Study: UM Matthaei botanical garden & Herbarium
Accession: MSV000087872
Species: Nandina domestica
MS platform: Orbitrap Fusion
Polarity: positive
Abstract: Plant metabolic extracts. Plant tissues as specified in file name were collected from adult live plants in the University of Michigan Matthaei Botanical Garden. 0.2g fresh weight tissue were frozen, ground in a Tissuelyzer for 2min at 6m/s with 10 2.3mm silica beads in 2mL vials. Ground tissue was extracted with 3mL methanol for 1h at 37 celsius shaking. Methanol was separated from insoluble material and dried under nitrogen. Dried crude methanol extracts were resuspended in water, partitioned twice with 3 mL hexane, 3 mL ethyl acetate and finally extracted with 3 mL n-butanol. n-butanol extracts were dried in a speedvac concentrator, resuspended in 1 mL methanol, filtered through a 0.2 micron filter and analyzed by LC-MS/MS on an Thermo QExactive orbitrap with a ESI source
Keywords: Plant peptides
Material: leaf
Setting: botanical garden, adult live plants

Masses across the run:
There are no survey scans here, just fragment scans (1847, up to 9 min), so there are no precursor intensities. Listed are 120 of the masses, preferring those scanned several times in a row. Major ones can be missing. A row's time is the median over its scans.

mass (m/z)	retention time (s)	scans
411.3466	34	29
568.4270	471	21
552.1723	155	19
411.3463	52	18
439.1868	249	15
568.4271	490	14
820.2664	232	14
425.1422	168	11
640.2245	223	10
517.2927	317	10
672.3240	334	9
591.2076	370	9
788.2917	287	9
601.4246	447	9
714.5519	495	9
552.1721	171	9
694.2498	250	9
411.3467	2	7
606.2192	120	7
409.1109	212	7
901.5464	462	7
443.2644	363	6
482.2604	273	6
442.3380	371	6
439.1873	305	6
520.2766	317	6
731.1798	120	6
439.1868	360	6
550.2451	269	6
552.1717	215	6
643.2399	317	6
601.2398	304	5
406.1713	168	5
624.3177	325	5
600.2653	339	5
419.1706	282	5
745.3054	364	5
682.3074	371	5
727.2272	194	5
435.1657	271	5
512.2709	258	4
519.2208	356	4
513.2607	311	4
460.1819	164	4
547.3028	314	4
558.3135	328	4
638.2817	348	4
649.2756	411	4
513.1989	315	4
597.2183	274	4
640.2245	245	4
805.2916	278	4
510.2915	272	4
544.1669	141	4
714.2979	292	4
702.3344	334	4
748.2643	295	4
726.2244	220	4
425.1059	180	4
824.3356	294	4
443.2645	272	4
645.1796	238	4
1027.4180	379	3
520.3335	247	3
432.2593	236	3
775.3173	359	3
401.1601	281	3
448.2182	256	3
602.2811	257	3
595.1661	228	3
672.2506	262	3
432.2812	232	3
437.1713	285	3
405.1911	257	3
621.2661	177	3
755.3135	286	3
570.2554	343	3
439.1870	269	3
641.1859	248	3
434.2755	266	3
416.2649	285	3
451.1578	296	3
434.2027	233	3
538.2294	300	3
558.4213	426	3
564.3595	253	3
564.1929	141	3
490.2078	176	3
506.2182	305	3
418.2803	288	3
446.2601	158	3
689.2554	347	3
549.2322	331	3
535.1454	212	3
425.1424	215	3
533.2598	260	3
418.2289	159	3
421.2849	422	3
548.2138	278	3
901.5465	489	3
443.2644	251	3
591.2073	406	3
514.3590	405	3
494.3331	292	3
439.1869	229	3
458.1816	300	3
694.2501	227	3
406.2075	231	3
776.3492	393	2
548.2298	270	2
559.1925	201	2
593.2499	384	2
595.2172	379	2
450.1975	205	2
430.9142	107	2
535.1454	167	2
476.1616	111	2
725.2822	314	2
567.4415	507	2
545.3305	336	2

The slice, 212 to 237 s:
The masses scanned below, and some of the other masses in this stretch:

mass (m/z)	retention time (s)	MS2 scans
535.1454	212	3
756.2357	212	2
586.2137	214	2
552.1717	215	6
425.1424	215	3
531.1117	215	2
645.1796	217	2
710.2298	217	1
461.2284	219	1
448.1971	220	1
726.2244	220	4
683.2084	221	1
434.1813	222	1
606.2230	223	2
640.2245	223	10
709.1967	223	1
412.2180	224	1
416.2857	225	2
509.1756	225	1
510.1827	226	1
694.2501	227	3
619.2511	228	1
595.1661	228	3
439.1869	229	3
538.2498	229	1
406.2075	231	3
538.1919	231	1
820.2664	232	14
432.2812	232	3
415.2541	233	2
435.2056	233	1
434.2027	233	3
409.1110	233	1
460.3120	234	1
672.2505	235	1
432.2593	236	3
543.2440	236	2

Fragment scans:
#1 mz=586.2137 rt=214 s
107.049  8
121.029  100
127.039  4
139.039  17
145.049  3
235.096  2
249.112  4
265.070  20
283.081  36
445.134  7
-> Ion C26H36NO14+, likely [M+NH4]+ of C26H32O14; structure open. Estimated probability 1.00.
Annotated peaks:
  107.049 = C7H7O+
  121.029 = C7H5O2+
  139.039 = C7H7O3+
  265.070 = C13H13O6+
  283.081 = C13H15O7+
  445.134 = C19H25O12+

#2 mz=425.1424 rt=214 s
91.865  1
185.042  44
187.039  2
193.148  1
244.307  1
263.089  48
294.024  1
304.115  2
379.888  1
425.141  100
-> Tentative composition C18H26NaO10+. Estimated probability 0.69.
Annotated peaks:
  185.042 = C6H10NaO5+
  263.089 = C12H16NaO5+
  425.141 = precursor

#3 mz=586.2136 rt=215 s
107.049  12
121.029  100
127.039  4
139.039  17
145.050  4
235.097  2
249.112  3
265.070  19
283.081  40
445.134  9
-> Ion C26H36NO14+, likely [M+NH4]+ of C26H32O14; structure open. Estimated probability 1.00.
Annotated peaks:
  107.049 = C7H7O+
  121.029 = C7H5O2+
  127.039 = C6H7O3+
  139.039 = C7H7O3+
  265.070 = C13H13O6+
  283.081 = C13H15O7+
  445.134 = C19H25O12+

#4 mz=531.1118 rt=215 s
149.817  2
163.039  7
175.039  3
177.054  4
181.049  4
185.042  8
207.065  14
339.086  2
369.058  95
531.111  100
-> Ion C23H24NaO13+, likely [M+Na]+ of C23H24O13; structure open. Estimated probability 0.98.
Annotated peaks:
  163.039 = C9H7O3+
  185.042 = C6H10NaO5+
  207.065 = C11H11O4+
  369.058 = C17H14NaO8+
  531.111 = precursor

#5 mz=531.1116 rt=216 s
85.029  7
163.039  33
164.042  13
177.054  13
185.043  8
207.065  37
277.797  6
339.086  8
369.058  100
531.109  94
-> Ion C23H24NaO13+, likely [M+Na]+ of C23H24O13; structure open. Estimated probability 0.97.
Annotated peaks:
  85.029 = C4H5O2+
  163.039 = C9H7O3+
  177.054 = C10H9O3+
  185.043 = C6H10NaO5+
  207.065 = C11H11O4+
  369.058 = C17H14NaO8+
  531.109 = precursor

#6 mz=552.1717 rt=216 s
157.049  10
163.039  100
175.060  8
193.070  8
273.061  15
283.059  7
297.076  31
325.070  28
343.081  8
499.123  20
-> Ion C25H30NO13+, likely [M+NH4]+ of C25H26O13; structure open. Estimated probability 0.96.
Annotated peaks:
  157.049 = C7H9O4+
  163.039 = C9H7O3+
  175.060 = C7H11O5+
  193.070 = C7H13O6+
  273.061 = C11H13O8+
  283.059 = C16H11O5+
  297.076 = C17H13O5+
  325.070 = C18H13O6+
  343.081 = C18H15O7+
  499.123 = C25H23O11+

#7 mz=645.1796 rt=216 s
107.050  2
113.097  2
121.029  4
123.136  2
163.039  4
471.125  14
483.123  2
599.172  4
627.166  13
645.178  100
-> Tentative composition C29H34NaO15+. Estimated probability 0.81.
Annotated peaks:
  107.050 = C7H7O+
  113.097 = C7H13O+
  121.029 = C7H5O2+
  163.039 = C9H7O3+
  471.125 = C22H24NaO10+
  599.172 = C28H32NaO13+
  645.178 = precursor

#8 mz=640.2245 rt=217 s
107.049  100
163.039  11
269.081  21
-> Tentative composition C29H38NO15+. Estimated probability 0.79.
Annotated peaks:
  107.049 = C7H7O+
  163.039 = C9H7O3+
  269.081 = C16H13O4+

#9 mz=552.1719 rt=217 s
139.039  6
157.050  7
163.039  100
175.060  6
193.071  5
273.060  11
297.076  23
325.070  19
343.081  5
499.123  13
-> Ion C25H30NO13+, likely [M+NH4]+ of C25H26O13; structure open. Estimated probability 0.97.
Annotated peaks:
  139.039 = C7H7O3+
  157.050 = C7H9O4+
  163.039 = C9H7O3+
  175.060 = C7H11O5+
  193.071 = C7H13O6+
  273.060 = C11H13O8+
  297.076 = C17H13O5+
  325.070 = C18H13O6+
  343.081 = C18H15O7+
  499.123 = C25H23O11+

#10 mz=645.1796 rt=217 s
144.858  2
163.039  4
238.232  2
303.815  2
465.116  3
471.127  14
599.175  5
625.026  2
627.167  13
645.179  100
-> Ion C29H34NaO15+, likely [M+Na]+ of C29H34O15; structure open. Estimated probability 0.93.
Annotated peaks:
  163.039 = C9H7O3+
  465.116 = C23H22NaO9+
  599.175 = C28H32NaO13+
  627.167 = C29H32NaO14+
  645.179 = precursor

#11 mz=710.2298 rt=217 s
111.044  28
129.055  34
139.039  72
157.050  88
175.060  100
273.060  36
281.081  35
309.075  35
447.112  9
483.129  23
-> Ion C32H40NO17+, likely [M+NH4]+ of C32H36O17; structure open. Estimated probability 0.95.
Annotated peaks:
  111.044 = C6H7O2+
  129.055 = C6H9O3+
  139.039 = C7H7O3+
  157.050 = C7H9O4+
  175.060 = C7H11O5+
  273.060 = C11H13O8+
  281.081 = C17H13O4+
  309.075 = C18H13O5+
  447.112 = C18H23O13+
  483.129 = C25H23O10+

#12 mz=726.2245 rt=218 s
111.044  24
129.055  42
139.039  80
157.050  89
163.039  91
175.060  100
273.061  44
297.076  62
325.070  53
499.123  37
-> Ion C32H40NO18+, likely [M+NH4]+ of C32H36O18; structure open. Estimated probability 0.93.
Structure candidates for C32H36O18 [M+NH4]+, most likely first:
  0.12 O=C(OC1CC(O)(C(=O)O)CC(O)C1O)C1C(C(=O)OC2CC(O)(C(=O)O)CC(O)C2O)C(c2ccc(O)c(O)c2)C1c1ccc(O)c(O)c1
  0.88 none of these
Annotated peaks:
  111.044 = C6H7O2+
  129.055 = C6H9O3+
  139.039 = C7H7O3+
  157.050 = C7H9O4+
  163.039 = C9H7O3+
  175.060 = C7H11O5+
  273.061 = C11H13O8+
  297.076 = C17H13O5+
  325.070 = C18H13O6+
  499.123 = C25H23O11+

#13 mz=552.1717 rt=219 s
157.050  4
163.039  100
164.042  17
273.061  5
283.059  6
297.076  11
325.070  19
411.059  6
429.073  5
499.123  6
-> Ion C25H30NO13+, likely [M+NH4]+ of C25H26O13; structure open. Estimated probability 0.95.
Annotated peaks:
  157.050 = C7H9O4+
  163.039 = C9H7O3+
  273.061 = C11H13O8+
  283.059 = C16H11O5+
  297.076 = C17H13O5+
  325.070 = C18H13O6+
  499.123 = C25H23O11+

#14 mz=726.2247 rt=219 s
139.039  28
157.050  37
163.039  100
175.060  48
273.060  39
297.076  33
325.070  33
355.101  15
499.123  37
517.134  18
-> Ion C32H40NO18+, likely [M+NH4]+ of C32H36O18; structure open. Estimated probability 0.94.
Structure candidates for C32H36O18 [M+NH4]+, most likely first:
  0.13 O=C(OC1CC(O)(C(=O)O)CC(O)C1O)C1C(C(=O)OC2CC(O)(C(=O)O)CC(O)C2O)C(c2ccc(O)c(O)c2)C1c1ccc(O)c(O)c1
  0.87 none of these
Annotated peaks:
  139.039 = C7H7O3+
  157.050 = C7H9O4+
  163.039 = C9H7O3+
  175.060 = C7H11O5+
  273.060 = C11H13O8+
  297.076 = C17H13O5+
  325.070 = C18H13O6+
  355.101 = C16H19O9+
  499.123 = C25H23O11+
  517.134 = C25H25O12+

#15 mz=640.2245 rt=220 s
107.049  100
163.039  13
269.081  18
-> Tentative composition C29H38NO15+. Estimated probability 0.79.
Annotated peaks:
  107.049 = C7H7O+
  163.039 = C9H7O3+
  269.081 = C16H13O4+

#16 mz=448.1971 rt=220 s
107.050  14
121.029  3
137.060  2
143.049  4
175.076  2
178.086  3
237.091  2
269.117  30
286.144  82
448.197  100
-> [M+H]+ of C23H29NO8; a weak lead is COc1cc2c(cc1O)C(Cc1ccc(OC3OC(CO)C(O)C(O)C3O)cc1)NCC2 or something close to it. Estimated probability 0.52.
Structure candidates for C23H29NO8 [M+H]+, most likely first:
  0.10 COc1cc2c(cc1O)C(Cc1ccc(OC3OC(CO)C(O)C(O)C3O)cc1)NCC2
  0.90 none of these
Annotated peaks:
  107.050 = C7H7O+
  121.029 = C7H5O2+
  143.049 = C10H7O+
  269.117 = C17H17O3+
  286.144 = C17H20NO3+
  448.197 = precursor

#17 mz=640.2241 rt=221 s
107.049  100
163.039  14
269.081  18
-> Tentative composition C29H38NO15+. Estimated probability 0.79.
Annotated peaks:
  107.049 = C7H7O+
  163.039 = C9H7O3+
  269.081 = C16H13O4+

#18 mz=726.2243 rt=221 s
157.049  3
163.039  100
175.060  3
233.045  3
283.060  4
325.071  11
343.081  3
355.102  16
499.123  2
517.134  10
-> Ion C32H40NO18+, likely [M+NH4]+ of C32H36O18; structure open. Estimated probability 0.96.
Structure candidates for C32H36O18 [M+NH4]+, most likely first:
  0.18 O=C(OC1CC(O)(C(=O)O)CC(O)C1O)C1C(C(=O)OC2CC(O)(C(=O)O)CC(O)C2O)C(c2ccc(O)c(O)c2)C1c1ccc(O)c(O)c1
  0.82 none of these
Annotated peaks:
  163.039 = C9H7O3+
  325.071 = C18H13O6+
  355.102 = C16H19O9+
  517.134 = C25H25O12+

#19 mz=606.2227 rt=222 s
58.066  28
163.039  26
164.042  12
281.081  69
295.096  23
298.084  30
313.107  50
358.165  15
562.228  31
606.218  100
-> Ion C29H36NO13+, likely [M+H]+ of C29H35NO13; structure open. Estimated probability 0.83.
Annotated peaks:
  58.066 = C3H8N+
  163.039 = C9H7O3+
  281.081 = C17H13O4+
  295.096 = C18H15O4+
  298.084 = C17H14O5+•
  313.107 = C18H17O5+
  358.165 = C20H24NO5+
  562.228 = C28H36NO11+
  606.218 = precursor

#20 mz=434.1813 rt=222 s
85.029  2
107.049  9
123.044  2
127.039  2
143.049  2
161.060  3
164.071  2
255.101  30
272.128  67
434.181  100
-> Ion formula C22H28NO8+; adduct and structure open. Estimated probability 1.00.
Annotated peaks:
  107.049 = C7H7O+
  161.060 = C10H9O2+
  255.101 = C16H15O3+
  272.128 = C16H18NO3+
  434.181 = precursor

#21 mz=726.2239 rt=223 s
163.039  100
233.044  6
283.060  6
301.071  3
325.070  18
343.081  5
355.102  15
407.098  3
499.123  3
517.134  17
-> Ion C32H40NO18+, likely [M+NH4]+ of C32H36O18; structure open. Estimated probability 0.95.
Structure candidates for C32H36O18 [M+NH4]+, most likely first:
  0.18 O=C(OC1CC(O)(C(=O)O)CC(O)C1O)C1C(C(=O)OC2CC(O)(C(=O)O)CC(O)C2O)C(c2ccc(O)c(O)c2)C1c1ccc(O)c(O)c1
  0.82 none of these
Annotated peaks:
  163.039 = C9H7O3+
  233.044 = C12H9O5+
  283.060 = C16H11O5+
  325.070 = C18H13O6+
  343.081 = C18H15O7+
  355.102 = C16H19O9+
  517.134 = C25H25O12+

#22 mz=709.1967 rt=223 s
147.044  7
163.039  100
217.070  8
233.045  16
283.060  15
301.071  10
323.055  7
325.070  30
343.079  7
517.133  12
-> Appears at about the same time as scan 12, and the two masses fit one molecule, C32H36O18, as [M+NH4]+ there and [M+H]+ here. The ion is then C32H37O18+.
Annotated peaks:
  147.044 = C9H7O2+
  163.039 = C9H7O3+
  217.070 = C9H13O6+
  233.045 = C12H9O5+
  283.060 = C16H11O5+
  301.071 = C16H13O6+
  323.055 = C18H11O6+
  325.070 = C18H13O6+
  517.133 = C25H25O12+

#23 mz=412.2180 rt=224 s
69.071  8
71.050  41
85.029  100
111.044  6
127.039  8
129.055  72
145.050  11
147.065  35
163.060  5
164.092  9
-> Ion C17H34NO10+, likely [M+NH4]+ of C17H30O10; structure open. Estimated probability 0.99.
Structure candidates for C17H30O10 [M+NH4]+, most likely first:
  0.11 C=C(C)CCOC1OC(COC2OC(C)C(O)C(O)C2O)C(O)C(O)C1O (in silico)
  0.06 C=CC(C)(C)OC1OC(COC2OC(C)C(O)C(O)C2O)C(O)C(O)C1O
  0.04 C=C(C)CCOC1OC(CO)C(O)C(O)C1OC1OC(C)C(O)C(O)C1O (in silico)
  0.79 none of these
Annotated peaks:
  69.071 = C5H9+
  71.050 = C4H7O+
  85.029 = C4H5O2+
  111.044 = C6H7O2+
  127.039 = C6H7O3+
  129.055 = C6H9O3+
  145.050 = C6H9O4+
  147.065 = C6H11O4+
  163.060 = C6H11O5+
  164.092 = C6H14NO4+

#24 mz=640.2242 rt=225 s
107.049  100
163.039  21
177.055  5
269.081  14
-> Tentative composition C29H38NO15+. Estimated probability 0.79.
Annotated peaks:
  107.049 = C7H7O+
  163.039 = C9H7O3+
  177.055 = C10H9O3+
  269.081 = C16H13O4+

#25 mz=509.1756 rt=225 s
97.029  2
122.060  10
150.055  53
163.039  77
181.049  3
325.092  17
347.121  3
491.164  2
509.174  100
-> Tentative composition C19H32NaO14+. The selected precursor is its M+2 isotope peak.

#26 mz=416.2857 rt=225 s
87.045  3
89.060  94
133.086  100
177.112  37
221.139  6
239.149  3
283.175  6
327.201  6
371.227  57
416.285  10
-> Ion C18H42NO9+, likely [M+NH4]+ of C18H38O9; structure open. Estimated probability 0.84. Likely class: Organooxygen compounds.
Structure candidates for C18H38O9 [M+NH4]+, most likely first:
  0.41 3,6,9,12,15,18,21,24-octaoxahexacosan-1-ol, CCOCCOCCOCCOCCOCCOCCOCCOCCO
  0.59 none of these
Annotated peaks:
  89.060 = C4H9O2+
  133.086 = C6H13O3+
  177.112 = C8H17O4+
  221.139 = C10H21O5+
  283.175 = C12H27O7+
  327.201 = C14H31O8+
  371.227 = C16H35O9+
  416.285 = precursor

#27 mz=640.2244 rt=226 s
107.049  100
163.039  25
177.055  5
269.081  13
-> Tentative composition C29H38NO15+. Estimated probability 0.79.
Annotated peaks:
  107.049 = C7H7O+
  163.039 = C9H7O3+
  177.055 = C10H9O3+
  269.081 = C16H13O4+

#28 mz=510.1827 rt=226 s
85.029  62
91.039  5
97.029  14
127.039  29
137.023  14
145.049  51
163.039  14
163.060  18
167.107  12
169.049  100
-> Ion C20H32NO14+, likely [M+NH4]+ of C20H28O14; structure open. Estimated probability 0.98.
Annotated peaks:
  85.029 = C4H5O2+
  91.039 = C3H7O3+
  97.029 = C5H5O2+
  127.039 = C6H7O3+
  137.023 = C7H5O3+
  145.049 = C6H9O4+
  163.039 = C9H7O3+
  163.060 = C6H11O5+
  167.107 = C10H15O2+
  169.049 = C8H9O4+

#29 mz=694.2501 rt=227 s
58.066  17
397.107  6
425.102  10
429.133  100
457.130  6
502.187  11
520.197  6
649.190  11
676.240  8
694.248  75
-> Formula candidates: C36H40NO13+ 0.78. The first would be C36H39NO13 as [M+H]+. Under C36H40NO13+: peaks explained: 676.240 C36H38NO12+, 649.190 C34H33O13+, 520.197 C29H30NO8+, 502.187 C29H28NO7+, 457.130 C27H21O7+, 429.133 C26H21O6+, 425.102 C26H17O6+, 397.107 C25H17O5+, 58.066 C3H8N+.

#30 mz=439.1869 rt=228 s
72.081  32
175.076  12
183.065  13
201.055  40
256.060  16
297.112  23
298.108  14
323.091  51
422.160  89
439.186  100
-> Ion formula C24H27N2O6+; adduct and structure open. Estimated probability 0.94.
Annotated peaks:
  72.081 = C4H10N+
  175.076 = C11H11O2+
  183.065 = C9H11O4+
  201.055 = C12H9O3+
  256.060 = C14H10NO4+
  297.112 = C18H17O4+
  298.108 = C17H16NO4+
  323.091 = C19H15O5+
  422.160 = C24H24NO6+
  439.186 = precursor

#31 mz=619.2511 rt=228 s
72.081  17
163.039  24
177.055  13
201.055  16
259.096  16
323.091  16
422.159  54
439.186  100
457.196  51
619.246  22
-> Ion C30H39N2O12+, likely [M+H]+ of C30H38N2O12; structure open. Estimated probability 0.94.
Annotated peaks:
  72.081 = C4H10N+
  163.039 = C9H7O3+
  177.055 = C10H9O3+
  201.055 = C12H9O3+
  259.096 = C15H15O4+
  323.091 = C19H15O5+
  422.159 = C24H24NO6+
  439.186 = C24H27N2O6+
  457.196 = C24H29N2O7+
  619.246 = precursor

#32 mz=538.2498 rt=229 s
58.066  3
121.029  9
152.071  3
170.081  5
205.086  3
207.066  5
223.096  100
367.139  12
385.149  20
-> Tentative composition C23H40NO13+. Estimated probability 0.51.
Annotated peaks:
  121.029 = C7H5O2+
  170.081 = C8H12NO3+
  207.066 = C11H11O4+
  223.096 = C12H15O4+

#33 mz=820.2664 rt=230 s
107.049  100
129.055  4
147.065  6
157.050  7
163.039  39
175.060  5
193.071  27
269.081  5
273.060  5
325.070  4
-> Ion C38H46NO19+, likely [M+NH4]+ of C38H42O19; structure open. Estimated probability 0.87.
Annotated peaks:
  107.049 = C7H7O+
  129.055 = C6H9O3+
  147.065 = C6H11O4+
  157.050 = C7H9O4+
  163.039 = C9H7O3+
  175.060 = C7H11O5+
  193.071 = C7H13O6+
  269.081 = C16H13O4+
  273.060 = C11H13O8+

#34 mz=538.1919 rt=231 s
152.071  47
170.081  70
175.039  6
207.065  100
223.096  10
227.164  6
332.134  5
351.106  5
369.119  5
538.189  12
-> Ion C25H32NO12+, likely [M+H]+ of C25H31NO12; structure open. Estimated probability 0.96.
Structure candidates for C25H31NO12 [M+H]+, most likely first:
  0.19 COc1cc(C=CC(=O)OCC2OC(OCc3cnc(C)c(O)c3CO)C(O)C(O)C2O)cc(OC)c1O (in silico)
  0.81 none of these
Annotated peaks:
  152.071 = C8H10NO2+
  170.081 = C8H12NO3+
  175.039 = C10H7O3+
  207.065 = C11H11O4+
  223.096 = C12H15O4+
  227.164 = C13H23O3+
  332.134 = C14H22NO8+
  351.106 = C17H19O8+
  369.119 = C17H21O9+
  538.189 = precursor

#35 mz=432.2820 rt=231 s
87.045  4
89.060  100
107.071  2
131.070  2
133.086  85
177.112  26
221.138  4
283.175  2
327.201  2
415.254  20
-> [M+NH4]+ of C18H38O10, probably Nonaethylene glycol, OCCOCCOCCOCCOCCOCCOCCOCCOCCO. Estimated probability 0.88.
Structure candidates for C18H38O10 [M+NH4]+, most likely first:
  0.88 Nonaethylene glycol, OCCOCCOCCOCCOCCOCCOCCOCCOCCO
  0.12 none of these
Annotated peaks:
  87.045 = C4H7O2+
  89.060 = C4H9O2+ from *CCOCCO
  133.086 = C6H13O3+ from *CCOCCOCCO
  177.112 = C8H17O4+ from *CCOCCOCCOCCO
  221.138 = C10H21O5+ from *CCOCCOCCOCCOCCO
  415.254 = C18H39O10+

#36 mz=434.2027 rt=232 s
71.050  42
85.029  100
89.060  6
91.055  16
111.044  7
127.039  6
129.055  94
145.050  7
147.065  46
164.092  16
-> Ion C19H32NO10+, likely [M+NH4]+ of C19H28O10; structure open. Estimated probability 1.00.
Structure candidates for C19H28O10 [M+NH4]+, most likely first:
  0.15 hydrangeifolin I, CC1OC(OCC2OC(OCc3ccccc3)C(O)C(O)C2O)C(O)C(O)C1O
  0.12 CC1OC(OC2C(OCc3ccccc3)OC(CO)C(O)C2O)C(O)C(O)C1O
  0.73 none of these
Annotated peaks:
  71.050 = C4H7O+
  85.029 = C4H5O2+
  89.060 = C4H9O2+
  91.055 = C7H7+
  111.044 = C6H7O2+
  127.039 = C6H7O3+
  129.055 = C6H9O3+
  145.050 = C6H9O4+
  147.065 = C6H11O4+
  164.092 = C6H14NO4+

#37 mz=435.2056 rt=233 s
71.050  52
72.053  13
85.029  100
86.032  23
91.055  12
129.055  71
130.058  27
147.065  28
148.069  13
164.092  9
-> [M+NH4]+ of C19H28O10; a weak lead is CC1OC(OC2C(OCc3ccccc3)OC(CO)C(O)C2O)C(O)C(O)C1O or something close to it. The selected precursor is its M+1 isotope peak. Estimated probability 0.51.

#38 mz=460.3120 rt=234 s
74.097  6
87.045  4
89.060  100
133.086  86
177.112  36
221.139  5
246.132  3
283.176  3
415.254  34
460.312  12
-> [M+NH4]+ of C20H42O10; best candidate, uncertain: PEG-10EO, CCOCCOCCOCCOCCOCCOCCOCCOCCOCCO. Estimated probability 0.54. Likely class: Organooxygen compounds.
Structure candidates for C20H42O10 [M+NH4]+, most likely first:
  0.54 PEG-10EO, CCOCCOCCOCCOCCOCCOCCOCCOCCOCCO
  0.46 none of these
Annotated peaks:
  87.045 = C4H7O2+
  89.060 = C4H9O2+
  133.086 = C6H13O3+
  177.112 = C8H17O4+
  221.139 = C10H21O5+
  415.254 = C18H39O10+
  460.312 = precursor

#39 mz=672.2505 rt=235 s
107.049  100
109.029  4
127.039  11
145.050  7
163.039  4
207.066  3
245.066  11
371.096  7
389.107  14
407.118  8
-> Ion C30H42NO16+, likely [M+NH4]+ of C30H38O16; structure open. Estimated probability 0.76.
Annotated peaks:
  107.049 = C7H7O+
  127.039 = C6H7O3+
  145.050 = C6H9O4+
  245.066 = C10H13O7+
  371.096 = C16H19O10+
  389.107 = C16H21O11+
  407.118 = C16H23O12+

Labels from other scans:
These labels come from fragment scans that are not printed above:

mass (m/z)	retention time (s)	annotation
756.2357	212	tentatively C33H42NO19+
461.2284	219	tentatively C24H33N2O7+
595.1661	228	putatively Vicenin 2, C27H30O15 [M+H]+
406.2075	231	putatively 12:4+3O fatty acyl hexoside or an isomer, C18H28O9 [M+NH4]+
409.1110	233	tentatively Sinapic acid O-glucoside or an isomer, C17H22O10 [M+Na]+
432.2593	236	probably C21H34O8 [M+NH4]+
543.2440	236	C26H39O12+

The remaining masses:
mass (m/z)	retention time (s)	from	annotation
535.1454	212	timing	probably [M+H]+ of the molecule that gives 552.1717 (C25H26O13)
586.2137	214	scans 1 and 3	probably C26H32O14 [M+NH4]+
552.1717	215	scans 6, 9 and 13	probably C25H26O13 [M+NH4]+
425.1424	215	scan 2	tentatively C18H26NaO10+
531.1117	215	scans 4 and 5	probably C23H24O13 [M+Na]+
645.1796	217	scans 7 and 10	probably C29H34O15 [M+Na]+
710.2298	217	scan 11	probably C32H36O17 [M+NH4]+
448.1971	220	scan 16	tentatively COc1cc2c(cc1O)C(Cc1ccc(OC3OC(CO)C(O)C(O)C3O)cc1)NCC2 or an isomer, C23H29NO8 [M+H]+
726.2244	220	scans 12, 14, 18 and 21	probably C32H36O18 [M+NH4]+
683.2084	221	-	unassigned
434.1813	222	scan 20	C22H28NO8+
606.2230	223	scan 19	probably C29H35NO13 [M+H]+
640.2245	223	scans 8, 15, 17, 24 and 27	tentatively C29H38NO15+
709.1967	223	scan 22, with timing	probably [M+H]+ of the molecule that gives 726.2244 (C32H36O18)
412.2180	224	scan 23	probably C17H30O10 [M+NH4]+
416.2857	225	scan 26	probably C18H38O9 [M+NH4]+
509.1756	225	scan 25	perhaps an isotope peak of C19H32NaO14+
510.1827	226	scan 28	probably C20H28O14 [M+NH4]+
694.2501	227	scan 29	unassigned
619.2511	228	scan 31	probably C30H38N2O12 [M+H]+
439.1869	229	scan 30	C24H27N2O6+
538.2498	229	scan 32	tentatively C23H40NO13+
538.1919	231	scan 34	probably C25H31NO12 [M+H]+
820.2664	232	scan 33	probably C38H42O19 [M+NH4]+
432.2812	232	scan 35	likely Nonaethylene glycol, C18H38O10 [M+NH4]+, usually a lab contaminant
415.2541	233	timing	probably [M+H]+ of the molecule that gives 432.2812 (likely Nonaethylene glycol), usually a lab contaminant
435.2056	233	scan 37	perhaps an isotope peak of C19H32NO10+
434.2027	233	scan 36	probably C19H28O10 [M+NH4]+
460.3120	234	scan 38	tentatively PEG-10EO, C20H42O10 [M+NH4]+, usually a lab contaminant
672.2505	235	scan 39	probably C30H38O16 [M+NH4]+

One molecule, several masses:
- At 215 s, 2 masses probably come from one molecule, C25H26O13: 552.1717 [M+NH4]+ and 535.1454 [M+H]+.
- At 220 s, 2 masses probably come from one molecule, C32H36O18: 726.2244 [M+NH4]+ and 709.1967 [M+H]+.
- At 232 s, 2 masses probably come from one molecule, likely Nonaethylene glycol (C18H38O10), usually a lab contaminant: 432.2812 [M+NH4]+ and 415.2541 [M+H]+.